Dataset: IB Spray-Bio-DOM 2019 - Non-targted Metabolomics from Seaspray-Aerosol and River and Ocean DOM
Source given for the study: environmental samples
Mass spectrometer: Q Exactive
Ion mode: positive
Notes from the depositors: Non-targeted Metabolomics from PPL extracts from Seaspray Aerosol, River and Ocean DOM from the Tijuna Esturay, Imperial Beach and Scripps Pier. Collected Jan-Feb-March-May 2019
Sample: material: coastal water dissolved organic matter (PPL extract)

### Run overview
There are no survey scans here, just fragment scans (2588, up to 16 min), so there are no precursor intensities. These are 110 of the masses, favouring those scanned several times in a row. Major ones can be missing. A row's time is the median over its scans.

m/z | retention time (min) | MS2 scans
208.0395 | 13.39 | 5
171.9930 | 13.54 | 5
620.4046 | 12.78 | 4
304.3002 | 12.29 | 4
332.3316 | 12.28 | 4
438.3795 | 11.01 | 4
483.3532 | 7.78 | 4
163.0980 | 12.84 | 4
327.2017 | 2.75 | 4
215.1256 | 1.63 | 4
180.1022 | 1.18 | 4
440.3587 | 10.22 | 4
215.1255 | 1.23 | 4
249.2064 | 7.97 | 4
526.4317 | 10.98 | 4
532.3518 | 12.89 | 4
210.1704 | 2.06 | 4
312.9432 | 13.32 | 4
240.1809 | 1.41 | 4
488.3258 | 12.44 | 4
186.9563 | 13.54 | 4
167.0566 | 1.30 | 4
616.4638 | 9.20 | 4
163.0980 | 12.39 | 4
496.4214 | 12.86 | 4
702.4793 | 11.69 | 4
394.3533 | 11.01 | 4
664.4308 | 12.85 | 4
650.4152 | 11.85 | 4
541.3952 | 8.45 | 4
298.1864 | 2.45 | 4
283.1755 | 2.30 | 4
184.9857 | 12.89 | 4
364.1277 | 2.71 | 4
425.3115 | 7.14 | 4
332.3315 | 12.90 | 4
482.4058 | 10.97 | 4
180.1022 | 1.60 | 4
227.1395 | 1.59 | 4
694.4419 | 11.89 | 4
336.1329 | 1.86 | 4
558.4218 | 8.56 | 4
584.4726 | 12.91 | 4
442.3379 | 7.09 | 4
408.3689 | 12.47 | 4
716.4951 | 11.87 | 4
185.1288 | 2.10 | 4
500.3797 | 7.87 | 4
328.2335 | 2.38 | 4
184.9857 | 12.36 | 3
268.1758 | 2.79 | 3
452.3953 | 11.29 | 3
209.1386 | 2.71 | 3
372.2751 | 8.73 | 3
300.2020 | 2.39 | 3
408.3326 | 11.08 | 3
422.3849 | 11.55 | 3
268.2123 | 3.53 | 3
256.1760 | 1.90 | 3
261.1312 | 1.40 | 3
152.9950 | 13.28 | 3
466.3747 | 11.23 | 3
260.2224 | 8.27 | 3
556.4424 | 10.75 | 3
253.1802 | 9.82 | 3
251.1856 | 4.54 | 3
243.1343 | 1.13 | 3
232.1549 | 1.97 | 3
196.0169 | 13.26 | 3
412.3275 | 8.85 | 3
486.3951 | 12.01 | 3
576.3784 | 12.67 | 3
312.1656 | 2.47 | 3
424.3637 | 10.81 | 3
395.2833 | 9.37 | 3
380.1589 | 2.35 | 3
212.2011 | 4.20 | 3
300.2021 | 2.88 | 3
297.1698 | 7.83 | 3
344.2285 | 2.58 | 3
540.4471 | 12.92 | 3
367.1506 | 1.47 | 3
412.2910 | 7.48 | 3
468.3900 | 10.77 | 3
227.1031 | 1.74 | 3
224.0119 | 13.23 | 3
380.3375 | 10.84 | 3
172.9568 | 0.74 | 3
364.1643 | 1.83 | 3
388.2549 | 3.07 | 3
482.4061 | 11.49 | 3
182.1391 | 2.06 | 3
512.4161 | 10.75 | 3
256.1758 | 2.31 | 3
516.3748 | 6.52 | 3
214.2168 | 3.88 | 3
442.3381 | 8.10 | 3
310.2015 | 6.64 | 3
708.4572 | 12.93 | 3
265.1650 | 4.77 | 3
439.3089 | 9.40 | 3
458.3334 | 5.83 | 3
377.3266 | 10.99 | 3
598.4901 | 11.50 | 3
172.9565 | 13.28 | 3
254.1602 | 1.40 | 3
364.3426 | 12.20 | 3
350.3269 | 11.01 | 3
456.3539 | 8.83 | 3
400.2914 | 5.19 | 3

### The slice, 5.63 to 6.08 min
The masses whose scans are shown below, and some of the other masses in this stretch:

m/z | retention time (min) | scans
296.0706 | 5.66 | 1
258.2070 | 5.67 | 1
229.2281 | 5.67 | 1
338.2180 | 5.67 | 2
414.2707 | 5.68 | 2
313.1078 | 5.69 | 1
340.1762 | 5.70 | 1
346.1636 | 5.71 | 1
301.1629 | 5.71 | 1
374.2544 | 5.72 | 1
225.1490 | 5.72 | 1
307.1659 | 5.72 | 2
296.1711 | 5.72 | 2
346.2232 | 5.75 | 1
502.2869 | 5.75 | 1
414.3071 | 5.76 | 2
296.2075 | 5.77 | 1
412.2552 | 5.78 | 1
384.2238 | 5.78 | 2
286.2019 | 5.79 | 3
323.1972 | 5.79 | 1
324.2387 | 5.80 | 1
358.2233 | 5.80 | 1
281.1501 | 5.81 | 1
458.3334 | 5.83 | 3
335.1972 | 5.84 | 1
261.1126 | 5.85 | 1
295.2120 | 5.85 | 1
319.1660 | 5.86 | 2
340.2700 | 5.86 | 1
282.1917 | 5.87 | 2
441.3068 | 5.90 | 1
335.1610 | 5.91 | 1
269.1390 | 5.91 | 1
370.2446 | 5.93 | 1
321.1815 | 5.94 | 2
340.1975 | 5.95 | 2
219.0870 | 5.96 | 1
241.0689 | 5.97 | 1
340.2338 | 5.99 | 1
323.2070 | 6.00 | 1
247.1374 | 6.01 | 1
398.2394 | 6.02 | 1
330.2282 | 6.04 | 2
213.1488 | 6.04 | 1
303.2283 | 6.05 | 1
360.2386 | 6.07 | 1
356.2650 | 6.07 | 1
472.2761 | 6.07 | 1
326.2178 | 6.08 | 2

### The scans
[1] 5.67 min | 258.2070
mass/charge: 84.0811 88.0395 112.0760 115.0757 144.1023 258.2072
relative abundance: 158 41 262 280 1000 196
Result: Best ion formula, uncertain: C14H28NO3+.
Assigned peaks: m/z 84.0811 C5H10N+; m/z 88.0395 C3H6NO2+; m/z 112.0760 C6H10NO+; m/z 115.0757 C6H11O2+; m/z 144.1023 C7H14NO2+; m/z 258.2072 C14H28NO3+ (precursor)

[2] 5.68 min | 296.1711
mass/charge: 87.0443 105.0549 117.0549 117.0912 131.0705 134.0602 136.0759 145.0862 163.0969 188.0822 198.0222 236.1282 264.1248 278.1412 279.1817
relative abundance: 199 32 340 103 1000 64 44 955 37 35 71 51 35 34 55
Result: Likely formula C12H22O7 ([M+NH4]+, ion C12H26NO7+).
Assigned peaks: m/z 87.0443 C4H7O2+; m/z 117.0549 C5H9O3+; m/z 117.0912 C6H13O2+; m/z 131.0705 C6H11O3+; m/z 145.0862 C7H13O3+

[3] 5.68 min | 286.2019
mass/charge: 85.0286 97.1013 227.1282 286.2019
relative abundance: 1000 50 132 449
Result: Composition C15H28NO4+; not identified further.
Assigned peaks: m/z 85.0286 C4H5O2+; m/z 97.1013 C7H13+; m/z 227.1282 C12H19O4+ (loss of C3H9N); m/z 286.2019 C15H28NO4+ (precursor)

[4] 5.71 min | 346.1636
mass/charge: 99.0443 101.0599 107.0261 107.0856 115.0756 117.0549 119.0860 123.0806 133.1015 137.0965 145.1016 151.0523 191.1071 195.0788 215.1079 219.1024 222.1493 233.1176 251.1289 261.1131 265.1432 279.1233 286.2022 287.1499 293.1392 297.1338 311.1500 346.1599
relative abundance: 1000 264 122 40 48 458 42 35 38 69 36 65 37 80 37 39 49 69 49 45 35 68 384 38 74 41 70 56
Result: Best ion formula, uncertain: C17H25NNaO5+. Another ion of the same compound would help confirm this.
Assigned peaks: m/z 99.0443 C5H7O2+; m/z 101.0599 C5H9O2+; m/z 107.0856 C8H11+; m/z 115.0756 C6H11O2+; m/z 117.0549 C5H9O3+; m/z 119.0860 C9H11+; m/z 137.0965 C9H13O+; m/z 195.0788 C12H12NaO+; m/z 222.1493 C13H20NO2+; m/z 233.1176 C14H17O3+; m/z 251.1289 C14H19O4+ (loss of C3H6NNaO); m/z 261.1131 C15H17O4+; m/z 279.1233 C15H19O5+ (loss of C2H6NNa); m/z 293.1392 C16H21O5+ (loss of CH4NNa); m/z 346.1599 C17H25NNaO5+ (precursor)

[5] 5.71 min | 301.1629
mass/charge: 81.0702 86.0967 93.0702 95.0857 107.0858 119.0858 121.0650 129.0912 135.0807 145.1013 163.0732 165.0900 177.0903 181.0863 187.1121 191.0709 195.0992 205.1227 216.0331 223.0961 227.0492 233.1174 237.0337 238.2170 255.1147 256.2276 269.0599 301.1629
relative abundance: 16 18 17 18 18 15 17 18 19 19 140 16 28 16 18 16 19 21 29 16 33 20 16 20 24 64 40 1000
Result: Likely formula C11H20N6O4 ([M+H]+, ion C11H21N6O4+). A better scan would help confirm this.
Candidates, with the chance of each: 15% COCNc1nc(N(CO)COC)nc(N(CO)COC)n1 as [M+H-H2O]+; 6% COCNc1nc(NC(C)=O)nc(N(COC)COC)n1 as [M+H]+; 5% COCN(CO)c1nc(NCO)nc(N(COC)COC)n1 as [M+H-H2O]+; 3% COCNc1nc(N(C)COC)nc(N(C=O)COC)n1 as [M+H]+; 71% something else
Assigned peaks: m/z 81.0702 C6H9+; m/z 86.0967 C5H12N+; m/z 93.0702 C7H9+; m/z 95.0857 C7H11+; m/z 129.0912 C7H13O2+; m/z 163.0732 C6H7N6+; m/z 165.0900 C8H11N3O+•; m/z 177.0903 C9H11N3O+•; m/z 195.0992 C7H11N6O+; m/z 223.0961 C10H13N3O3+•; m/z 301.1629 C11H21N6O4+ (precursor)

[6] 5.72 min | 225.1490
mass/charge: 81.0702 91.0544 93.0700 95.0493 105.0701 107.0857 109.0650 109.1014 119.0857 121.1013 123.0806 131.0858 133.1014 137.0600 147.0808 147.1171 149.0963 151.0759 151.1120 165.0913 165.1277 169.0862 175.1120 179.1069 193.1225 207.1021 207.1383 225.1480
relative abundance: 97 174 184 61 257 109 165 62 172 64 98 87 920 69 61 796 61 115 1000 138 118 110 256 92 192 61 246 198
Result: Likely formula C13H20O3 ([M+H]+, ion C13H21O3+).
Candidates for C13H20O3 [M+H]+, with the chance of each: 22% Methyl jasmonate, CCC=CCC1C(=O)CCC1CC(=O)OC; 78% something else
Assigned peaks: m/z 81.0702 C6H9+; m/z 91.0544 C7H7+; m/z 93.0700 C7H9+; m/z 95.0493 C6H7O+; m/z 105.0701 C8H9+; m/z 107.0857 C8H11+; m/z 109.0650 C7H9O+; m/z 109.1014 C8H13+; m/z 119.0857 C9H11+; m/z 121.1013 C9H13+; m/z 123.0806 C8H11O+; m/z 131.0858 C10H11+; m/z 133.1014 C10H13+ (loss of C3H8O3); m/z 137.0600 C8H9O2+ (loss of C5H12O); m/z 147.0808 C10H11O+; m/z 147.1171 C11H15+ (loss of C2H6O3); m/z 149.0963 C10H13O+ (loss of C3H8O2); m/z 151.0759 C9H11O2+ (loss of C4H10O); m/z 151.1120 C10H15O+ (loss of C3H6O2); m/z 165.0913 C10H13O2+ (loss of C3H8O); m/z 165.1277 C11H17O+ (loss of C2H4O2); m/z 169.0862 C9H13O3+ (loss of C4H8); m/z 175.1120 C12H15O+; m/z 179.1069 C11H15O2+ (loss of C2H6O); m/z 193.1225 C12H17O2+ (loss of CH4O); m/z 207.1383 C13H19O2+ (loss of H2O); m/z 225.1480 C13H21O3+ (precursor)

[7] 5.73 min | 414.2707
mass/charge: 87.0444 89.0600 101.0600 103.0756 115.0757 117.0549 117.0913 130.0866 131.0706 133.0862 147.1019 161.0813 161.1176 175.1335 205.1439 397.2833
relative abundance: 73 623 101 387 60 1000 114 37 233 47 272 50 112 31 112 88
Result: Likely formula C18H36O9 ([M+NH4]+, ion C18H40NO9+).
Candidates for C18H36O9 [M+NH4]+, with the chance of each: 19% COC(=O)COCCOCCOCCOCCOCCOCCOC(C)C; 8% CCOCCOCCOCCOCCOCCOCCOCCC(=O)OC; 73% something else
Assigned peaks: m/z 87.0444 C4H7O2+; m/z 89.0600 C4H9O2+; m/z 101.0600 C5H9O2+; m/z 103.0756 C5H11O2+; m/z 115.0757 C6H11O2+; m/z 117.0549 C5H9O3+; m/z 117.0913 C6H13O2+; m/z 131.0706 C6H11O3+; m/z 133.0862 C6H13O3+; m/z 147.1019 C7H15O3+; m/z 161.0813 C7H13O4+; m/z 161.1176 C8H17O3+; m/z 205.1439 C10H21O4+

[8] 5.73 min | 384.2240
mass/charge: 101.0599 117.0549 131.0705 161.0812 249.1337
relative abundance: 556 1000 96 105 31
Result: Likely formula C16H30O9 ([M+NH4]+, ion C16H34NO9+).
Candidates for C16H30O9 [M+NH4]+, with the chance of each: 10% CCOC(=O)CCOCCOCCOCCOCCOCC(=O)OC; 5% COC(=O)COCCOCCOCCOCCOCCOCC(C)=O (in silico); 85% something else
Assigned peaks: m/z 101.0599 C5H9O2+; m/z 117.0549 C5H9O3+; m/z 131.0705 C6H11O3+; m/z 161.0812 C7H13O4+

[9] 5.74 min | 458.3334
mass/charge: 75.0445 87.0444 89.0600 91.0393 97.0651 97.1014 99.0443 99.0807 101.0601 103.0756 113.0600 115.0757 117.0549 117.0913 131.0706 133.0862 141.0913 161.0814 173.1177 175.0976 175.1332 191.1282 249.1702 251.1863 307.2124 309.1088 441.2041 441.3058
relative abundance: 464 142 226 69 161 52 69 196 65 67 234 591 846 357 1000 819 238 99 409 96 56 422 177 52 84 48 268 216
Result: Likely formula C21H44O9 ([M+NH4]+, ion C21H48NO9+).
Assigned peaks: m/z 75.0445 C3H7O2+; m/z 87.0444 C4H7O2+; m/z 89.0600 C4H9O2+; m/z 91.0393 C3H7O3+; m/z 97.0651 C6H9O+; m/z 97.1014 C7H13+; m/z 99.0443 C5H7O2+; m/z 99.0807 C6H11O+; m/z 101.0601 C5H9O2+; m/z 103.0756 C5H11O2+; m/z 113.0600 C6H9O2+; m/z 115.0757 C6H11O2+; m/z 117.0549 C5H9O3+; m/z 117.0913 C6H13O2+; m/z 131.0706 C6H11O3+; m/z 133.0862 C6H13O3+; m/z 141.0913 C8H13O2+; m/z 161.0814 C7H13O4+; m/z 173.1177 C9H17O3+; m/z 175.0976 C8H15O4+; m/z 175.1332 C9H19O3+; m/z 191.1282 C9H19O4+; m/z 249.1702 C12H25O5+; m/z 251.1863 C12H27O5+; m/z 441.3058 C21H45O9+ (loss of NH3)

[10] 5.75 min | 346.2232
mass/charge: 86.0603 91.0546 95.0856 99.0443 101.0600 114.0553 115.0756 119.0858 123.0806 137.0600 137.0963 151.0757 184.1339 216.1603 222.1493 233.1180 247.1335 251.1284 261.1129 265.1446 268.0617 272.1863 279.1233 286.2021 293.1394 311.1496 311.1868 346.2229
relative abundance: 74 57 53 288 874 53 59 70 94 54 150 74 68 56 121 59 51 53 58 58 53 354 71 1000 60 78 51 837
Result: Composition C17H32NO6+; not identified further. A better scan would help confirm this.
Assigned peaks: m/z 86.0603 C4H8NO+; m/z 91.0546 C7H7+; m/z 95.0856 C7H11+; m/z 99.0443 C5H7O2+; m/z 101.0600 C5H9O2+; m/z 114.0553 C5H8NO2+; m/z 115.0756 C6H11O2+; m/z 119.0858 C9H11+; m/z 123.0806 C8H11O+; m/z 137.0600 C8H9O2+; m/z 137.0963 C9H13O+; m/z 151.0757 C9H11O2+; m/z 184.1339 C10H18NO2+; m/z 216.1603 C11H22NO3+; m/z 233.1180 C14H17O3+; m/z 247.1335 C15H19O3+; m/z 251.1284 C14H19O4+; m/z 265.1446 C15H21O4+; m/z 272.1863 C14H26NO4+ (loss of C3H6O2); m/z 286.2021 C15H28NO4+ (loss of C2H4O2); m/z 311.1868 C17H27O5+ (loss of H2O + NH3); m/z 346.2229 C17H32NO6+ (precursor)

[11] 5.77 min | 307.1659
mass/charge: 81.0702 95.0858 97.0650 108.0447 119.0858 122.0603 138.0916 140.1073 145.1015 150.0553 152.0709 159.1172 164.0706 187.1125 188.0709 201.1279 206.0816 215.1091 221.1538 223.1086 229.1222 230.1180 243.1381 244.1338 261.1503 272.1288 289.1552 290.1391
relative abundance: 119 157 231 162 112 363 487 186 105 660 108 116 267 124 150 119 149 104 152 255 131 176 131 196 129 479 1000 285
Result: Composition C16H23N2O4+; not identified further.
Assigned peaks: m/z 81.0702 C6H9+; m/z 95.0858 C7H11+; m/z 97.0650 C6H9O+; m/z 108.0447 C6H6NO+; m/z 119.0858 C9H11+; m/z 122.0603 C7H8NO+; m/z 138.0916 C8H12NO+; m/z 140.1073 C8H14NO+; m/z 145.1015 C11H13+; m/z 150.0553 C8H8NO2+; m/z 152.0709 C8H10NO2+; m/z 159.1172 C12H15+; m/z 164.0706 C9H10NO2+; m/z 187.1125 C13H15O+; m/z 188.0709 C11H10NO2+; m/z 201.1279 C14H17O+; m/z 206.0816 C11H12NO3+; m/z 221.1538 C14H21O2+ (loss of C2H2N2O2); m/z 223.1086 C11H15N2O3+ (loss of C5H8O); m/z 229.1222 C15H17O2+ (loss of CH6N2O2); m/z 230.1180 C14H16NO2+ (loss of C2H7NO2); m/z 244.1338 C15H18NO2+ (loss of CH5NO2); m/z 272.1288 C16H18NO3+ (loss of H2O + NH3); m/z 289.1552 C16H21N2O3+ (loss of H2O); m/z 290.1391 C16H20NO4+ (loss of NH3)

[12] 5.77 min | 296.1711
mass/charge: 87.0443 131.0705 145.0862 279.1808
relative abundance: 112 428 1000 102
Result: Likely formula C12H22O7 ([M+NH4]+, ion C12H26NO7+).
Assigned peaks: m/z 87.0443 C4H7O2+; m/z 131.0705 C6H11O3+; m/z 145.0862 C7H13O3+

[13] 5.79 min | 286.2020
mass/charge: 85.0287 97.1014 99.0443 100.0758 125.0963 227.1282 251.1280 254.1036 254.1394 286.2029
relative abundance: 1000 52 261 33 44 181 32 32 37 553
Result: [M+H]+ of CAR 8:1, C15H27NO4 (rule-based lipid annotation).
Assigned peaks: m/z 85.0287 C4H5O2+; m/z 97.1014 C7H13+; m/z 99.0443 C5H7O2+; m/z 125.0963 C8H13O+; m/z 227.1282 C12H19O4+ (loss of C3H9N); m/z 286.2029 C15H28NO4+ (precursor)

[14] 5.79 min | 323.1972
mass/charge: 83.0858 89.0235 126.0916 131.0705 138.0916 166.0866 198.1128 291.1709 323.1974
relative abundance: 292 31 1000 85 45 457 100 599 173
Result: Composition C17H27N2O4+; not identified further. A better scan would help confirm this.
Assigned peaks: m/z 83.0858 C6H11+; m/z 126.0916 C7H12NO+; m/z 131.0705 C6H11O3+; m/z 138.0916 C8H12NO+; m/z 166.0866 C9H12NO2+; m/z 198.1128 C10H16NO3+; m/z 291.1709 C16H23N2O3+ (loss of CH4O); m/z 323.1974 C17H27N2O4+ (precursor)

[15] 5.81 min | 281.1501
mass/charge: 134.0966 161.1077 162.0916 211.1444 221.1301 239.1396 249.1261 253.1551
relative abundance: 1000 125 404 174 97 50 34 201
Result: Best ion formula, uncertain: C14H21N2O4+.
Assigned peaks: m/z 134.0966 C9H12N+; m/z 161.1077 C10H13N2+; m/z 162.0916 C10H12NO+; m/z 211.1444 C11H19N2O2+ (loss of C3H2O2); m/z 239.1396 C12H19N2O3+ (loss of C2H2O); m/z 253.1551 C13H21N2O3+ (loss of CO)

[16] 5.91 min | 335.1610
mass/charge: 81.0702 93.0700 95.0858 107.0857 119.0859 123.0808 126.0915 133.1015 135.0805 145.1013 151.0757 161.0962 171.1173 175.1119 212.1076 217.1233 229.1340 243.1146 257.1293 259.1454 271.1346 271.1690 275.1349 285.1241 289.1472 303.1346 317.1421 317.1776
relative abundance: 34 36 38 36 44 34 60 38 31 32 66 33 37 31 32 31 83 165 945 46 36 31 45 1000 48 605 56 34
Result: Likely formula C17H22N2O5 ([M+H]+, ion C17H23N2O5+).
Assigned peaks: m/z 119.0859 C9H11+; m/z 126.0915 C7H12NO+; m/z 151.0757 C9H11O2+; m/z 229.1340 C14H17N2O+; m/z 257.1293 C15H17N2O2+ (loss of C2H6O3); m/z 259.1454 C15H19N2O2+ (loss of C2H4O3); m/z 285.1241 C16H17N2O3+; m/z 303.1346 C16H19N2O4+ (loss of CH4O)

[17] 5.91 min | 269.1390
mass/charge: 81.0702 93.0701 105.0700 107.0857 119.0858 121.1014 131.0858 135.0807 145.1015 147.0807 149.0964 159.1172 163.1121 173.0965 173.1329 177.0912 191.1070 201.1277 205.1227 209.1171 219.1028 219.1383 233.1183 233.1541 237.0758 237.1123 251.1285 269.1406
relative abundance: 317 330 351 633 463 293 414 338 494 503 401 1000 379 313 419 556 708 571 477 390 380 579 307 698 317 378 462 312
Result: Best ion formula, uncertain: C14H21O5+. A better scan would help confirm this.
Assigned peaks: m/z 81.0702 C6H9+; m/z 93.0701 C7H9+; m/z 105.0700 C8H9+; m/z 107.0857 C8H11+; m/z 119.0858 C9H11+; m/z 121.1014 C9H13+; m/z 131.0858 C10H11+; m/z 135.0807 C9H11O+; m/z 145.1015 C11H13+; m/z 147.0807 C10H11O+; m/z 149.0964 C10H13O+; m/z 159.1172 C12H15+; m/z 163.1121 C11H15O+; m/z 173.0965 C12H13O+; m/z 173.1329 C13H17+ (loss of CH4O5); m/z 177.0912 C11H13O2+ (loss of C3H8O3); m/z 191.1070 C12H15O2+ (loss of C2H6O3); m/z 205.1227 C13H17O2+ (loss of CH2O2 + H2O); m/z 209.1171 C12H17O3+ (loss of C2H4O2); m/z 219.1028 C13H15O3+; m/z 233.1183 C14H17O3+ (loss of 2 H2O); m/z 237.1123 C13H17O4+ (loss of CH4O); m/z 251.1285 C14H19O4+ (loss of H2O); m/z 269.1406 C14H21O5+ (precursor)

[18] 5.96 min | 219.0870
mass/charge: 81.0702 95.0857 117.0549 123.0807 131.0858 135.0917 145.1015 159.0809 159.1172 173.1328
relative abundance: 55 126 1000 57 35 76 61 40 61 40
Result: Fragments with one fitting formula: 135.0917 C8H11N2+, 117.0549 C5H9O3+, 81.0702 C6H9+. Candidate ion formulas, none certain: C9H15O6+ 0.24. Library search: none.

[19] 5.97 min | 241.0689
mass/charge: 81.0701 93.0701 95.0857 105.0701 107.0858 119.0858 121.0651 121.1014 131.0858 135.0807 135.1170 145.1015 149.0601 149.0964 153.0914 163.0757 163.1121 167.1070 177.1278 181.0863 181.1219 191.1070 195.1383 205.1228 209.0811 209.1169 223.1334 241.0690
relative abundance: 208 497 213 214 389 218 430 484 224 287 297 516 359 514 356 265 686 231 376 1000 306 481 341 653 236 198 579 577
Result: Fragments with one fitting formula: 95.0857 C7H11+, 81.0701 C6H9+. No formula scored well. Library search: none.

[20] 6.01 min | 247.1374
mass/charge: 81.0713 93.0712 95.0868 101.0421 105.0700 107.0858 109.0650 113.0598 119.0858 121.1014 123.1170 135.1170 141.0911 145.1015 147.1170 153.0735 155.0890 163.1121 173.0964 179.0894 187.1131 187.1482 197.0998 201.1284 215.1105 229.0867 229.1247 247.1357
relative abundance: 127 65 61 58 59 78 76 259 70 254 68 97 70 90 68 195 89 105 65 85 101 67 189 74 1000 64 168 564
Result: Likely formula C12H22O3S ([M+H]+, ion C12H23O3S+).
Assigned peaks: m/z 101.0421 C5H9S+; m/z 105.0700 C8H9+; m/z 107.0858 C8H11+; m/z 109.0650 C7H9O+; m/z 113.0598 C6H9O2+; m/z 119.0858 C9H11+; m/z 121.1014 C9H13+; m/z 123.1170 C9H15+; m/z 135.1170 C10H15+; m/z 141.0911 C8H13O2+; m/z 145.1015 C11H13+; m/z 147.1170 C11H15+; m/z 153.0735 C9H13S+; m/z 155.0890 C9H15S+ (loss of C3H8O3); m/z 163.1121 C11H15O+; m/z 179.0894 C11H15S+; m/z 197.0998 C11H17OS+; m/z 215.1105 C11H19O2S+ (loss of CH4O); m/z 247.1357 C12H23O3S+ (precursor)

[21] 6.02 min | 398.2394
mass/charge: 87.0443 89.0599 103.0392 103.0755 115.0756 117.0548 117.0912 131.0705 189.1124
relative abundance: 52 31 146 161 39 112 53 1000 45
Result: Likely formula C17H32O9 ([M+NH4]+, ion C17H36NO9+).
Assigned peaks: m/z 87.0443 C4H7O2+; m/z 103.0392 C4H7O3+; m/z 103.0755 C5H11O2+; m/z 117.0548 C5H9O3+; m/z 117.0912 C6H13O2+; m/z 131.0705 C6H11O3+; m/z 189.1124 C9H17O4+

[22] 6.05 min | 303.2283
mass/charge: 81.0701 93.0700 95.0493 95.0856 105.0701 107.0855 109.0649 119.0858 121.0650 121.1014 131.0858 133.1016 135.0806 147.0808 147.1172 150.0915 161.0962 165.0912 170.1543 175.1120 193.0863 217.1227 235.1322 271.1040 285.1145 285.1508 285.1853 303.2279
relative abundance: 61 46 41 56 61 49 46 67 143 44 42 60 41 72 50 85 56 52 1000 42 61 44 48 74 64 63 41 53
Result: Best ion formula, uncertain: C15H31N2O4+. Another ion of the same compound would help confirm this.
Assigned peaks: m/z 81.0701 C6H9+; m/z 93.0700 C7H9+; m/z 95.0493 C6H7O+; m/z 95.0856 C7H11+; m/z 105.0701 C8H9+; m/z 107.0855 C8H11+; m/z 109.0649 C7H9O+; m/z 119.0858 C9H11+; m/z 121.0650 C8H9O+; m/z 121.1014 C9H13+; m/z 131.0858 C10H11+; m/z 133.1016 C10H13+; m/z 135.0806 C9H11O+; m/z 147.0808 C10H11O+; m/z 147.1172 C11H15+; m/z 150.0915 C9H12NO+; m/z 161.0962 C11H13O+; m/z 165.0912 C10H13O2+; m/z 170.1543 C10H20NO+; m/z 175.1120 C12H15O+; m/z 303.2279 C15H31N2O4+ (precursor)

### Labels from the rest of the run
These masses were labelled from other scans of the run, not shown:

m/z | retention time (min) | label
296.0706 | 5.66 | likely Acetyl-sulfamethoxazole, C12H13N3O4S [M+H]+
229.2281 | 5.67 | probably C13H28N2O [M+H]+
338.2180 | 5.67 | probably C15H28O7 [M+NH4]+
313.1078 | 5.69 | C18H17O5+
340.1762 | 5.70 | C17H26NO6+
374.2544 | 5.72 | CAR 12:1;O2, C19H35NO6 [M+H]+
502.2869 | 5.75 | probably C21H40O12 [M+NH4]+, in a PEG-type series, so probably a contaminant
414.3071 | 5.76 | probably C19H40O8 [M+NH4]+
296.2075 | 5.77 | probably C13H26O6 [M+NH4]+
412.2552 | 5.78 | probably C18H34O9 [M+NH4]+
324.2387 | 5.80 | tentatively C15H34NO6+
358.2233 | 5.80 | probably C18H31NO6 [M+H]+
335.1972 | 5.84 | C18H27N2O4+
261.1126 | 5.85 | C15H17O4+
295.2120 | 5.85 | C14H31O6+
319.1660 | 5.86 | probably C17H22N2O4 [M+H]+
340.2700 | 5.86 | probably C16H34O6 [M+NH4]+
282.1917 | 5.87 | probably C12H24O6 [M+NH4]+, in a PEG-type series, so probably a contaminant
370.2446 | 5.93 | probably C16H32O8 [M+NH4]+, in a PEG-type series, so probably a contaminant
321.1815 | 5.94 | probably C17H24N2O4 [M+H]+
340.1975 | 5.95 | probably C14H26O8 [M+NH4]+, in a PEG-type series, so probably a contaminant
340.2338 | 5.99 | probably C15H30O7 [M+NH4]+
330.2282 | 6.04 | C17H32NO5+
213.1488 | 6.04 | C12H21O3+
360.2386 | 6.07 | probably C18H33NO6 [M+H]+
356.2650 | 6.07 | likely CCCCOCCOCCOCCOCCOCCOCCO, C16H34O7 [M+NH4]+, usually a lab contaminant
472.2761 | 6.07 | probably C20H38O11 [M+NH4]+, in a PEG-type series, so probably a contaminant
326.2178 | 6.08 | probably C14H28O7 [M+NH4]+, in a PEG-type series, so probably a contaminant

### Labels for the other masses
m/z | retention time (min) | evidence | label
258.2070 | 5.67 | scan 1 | tentatively C14H28NO3+
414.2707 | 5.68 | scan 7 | probably C18H36O9 [M+NH4]+, in a PEG-type series, so probably a contaminant
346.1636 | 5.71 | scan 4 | tentatively C17H25NNaO5+
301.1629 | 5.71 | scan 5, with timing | probably C11H20N6O4 [M+H]+, though it may just be [M+Na]+ of the molecule that gives 296.2075 (C13H26O6)
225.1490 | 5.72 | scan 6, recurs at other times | probably C13H20O3 [M+H]+ (perhaps background, or a peak's tail)
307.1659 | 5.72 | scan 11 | C16H23N2O4+
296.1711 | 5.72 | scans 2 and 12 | probably C12H22O7 [M+NH4]+, in a PEG-type series, so probably a contaminant
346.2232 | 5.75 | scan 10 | probably C17H32NO6+
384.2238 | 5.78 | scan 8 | probably C16H30O9 [M+NH4]+, in a PEG-type series, so probably a contaminant
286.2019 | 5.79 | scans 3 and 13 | CAR 8:1, C15H27NO4 [M+H]+
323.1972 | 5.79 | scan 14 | probably C17H27N2O4+
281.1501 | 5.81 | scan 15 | tentatively C14H21N2O4+
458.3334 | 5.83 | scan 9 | probably C21H44O9 [M+NH4]+
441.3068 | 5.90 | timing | probably [M+H]+ of the molecule that gives 458.3334 (C21H44O9)
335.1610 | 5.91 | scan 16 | probably C17H22N2O5 [M+H]+
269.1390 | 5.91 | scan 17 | tentatively C14H21O5+
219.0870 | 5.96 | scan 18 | unknown
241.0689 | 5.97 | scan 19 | unknown
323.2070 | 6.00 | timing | probably [M+H]+ of the molecule that gives 340.2338 (C15H30O7)
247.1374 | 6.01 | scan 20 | probably C12H22O3S [M+H]+
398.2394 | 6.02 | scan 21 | probably C17H32O9 [M+NH4]+
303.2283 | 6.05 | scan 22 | tentatively C15H31N2O4+

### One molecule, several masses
- At 5.83 min, 2 masses probably come from one molecule, C21H44O9: 458.3334 [M+NH4]+ and 441.3068 [M+H]+.
- At 5.99 min, 2 masses probably come from one molecule, C15H30O7: 340.2338 [M+NH4]+ and 323.2070 [M+H]+.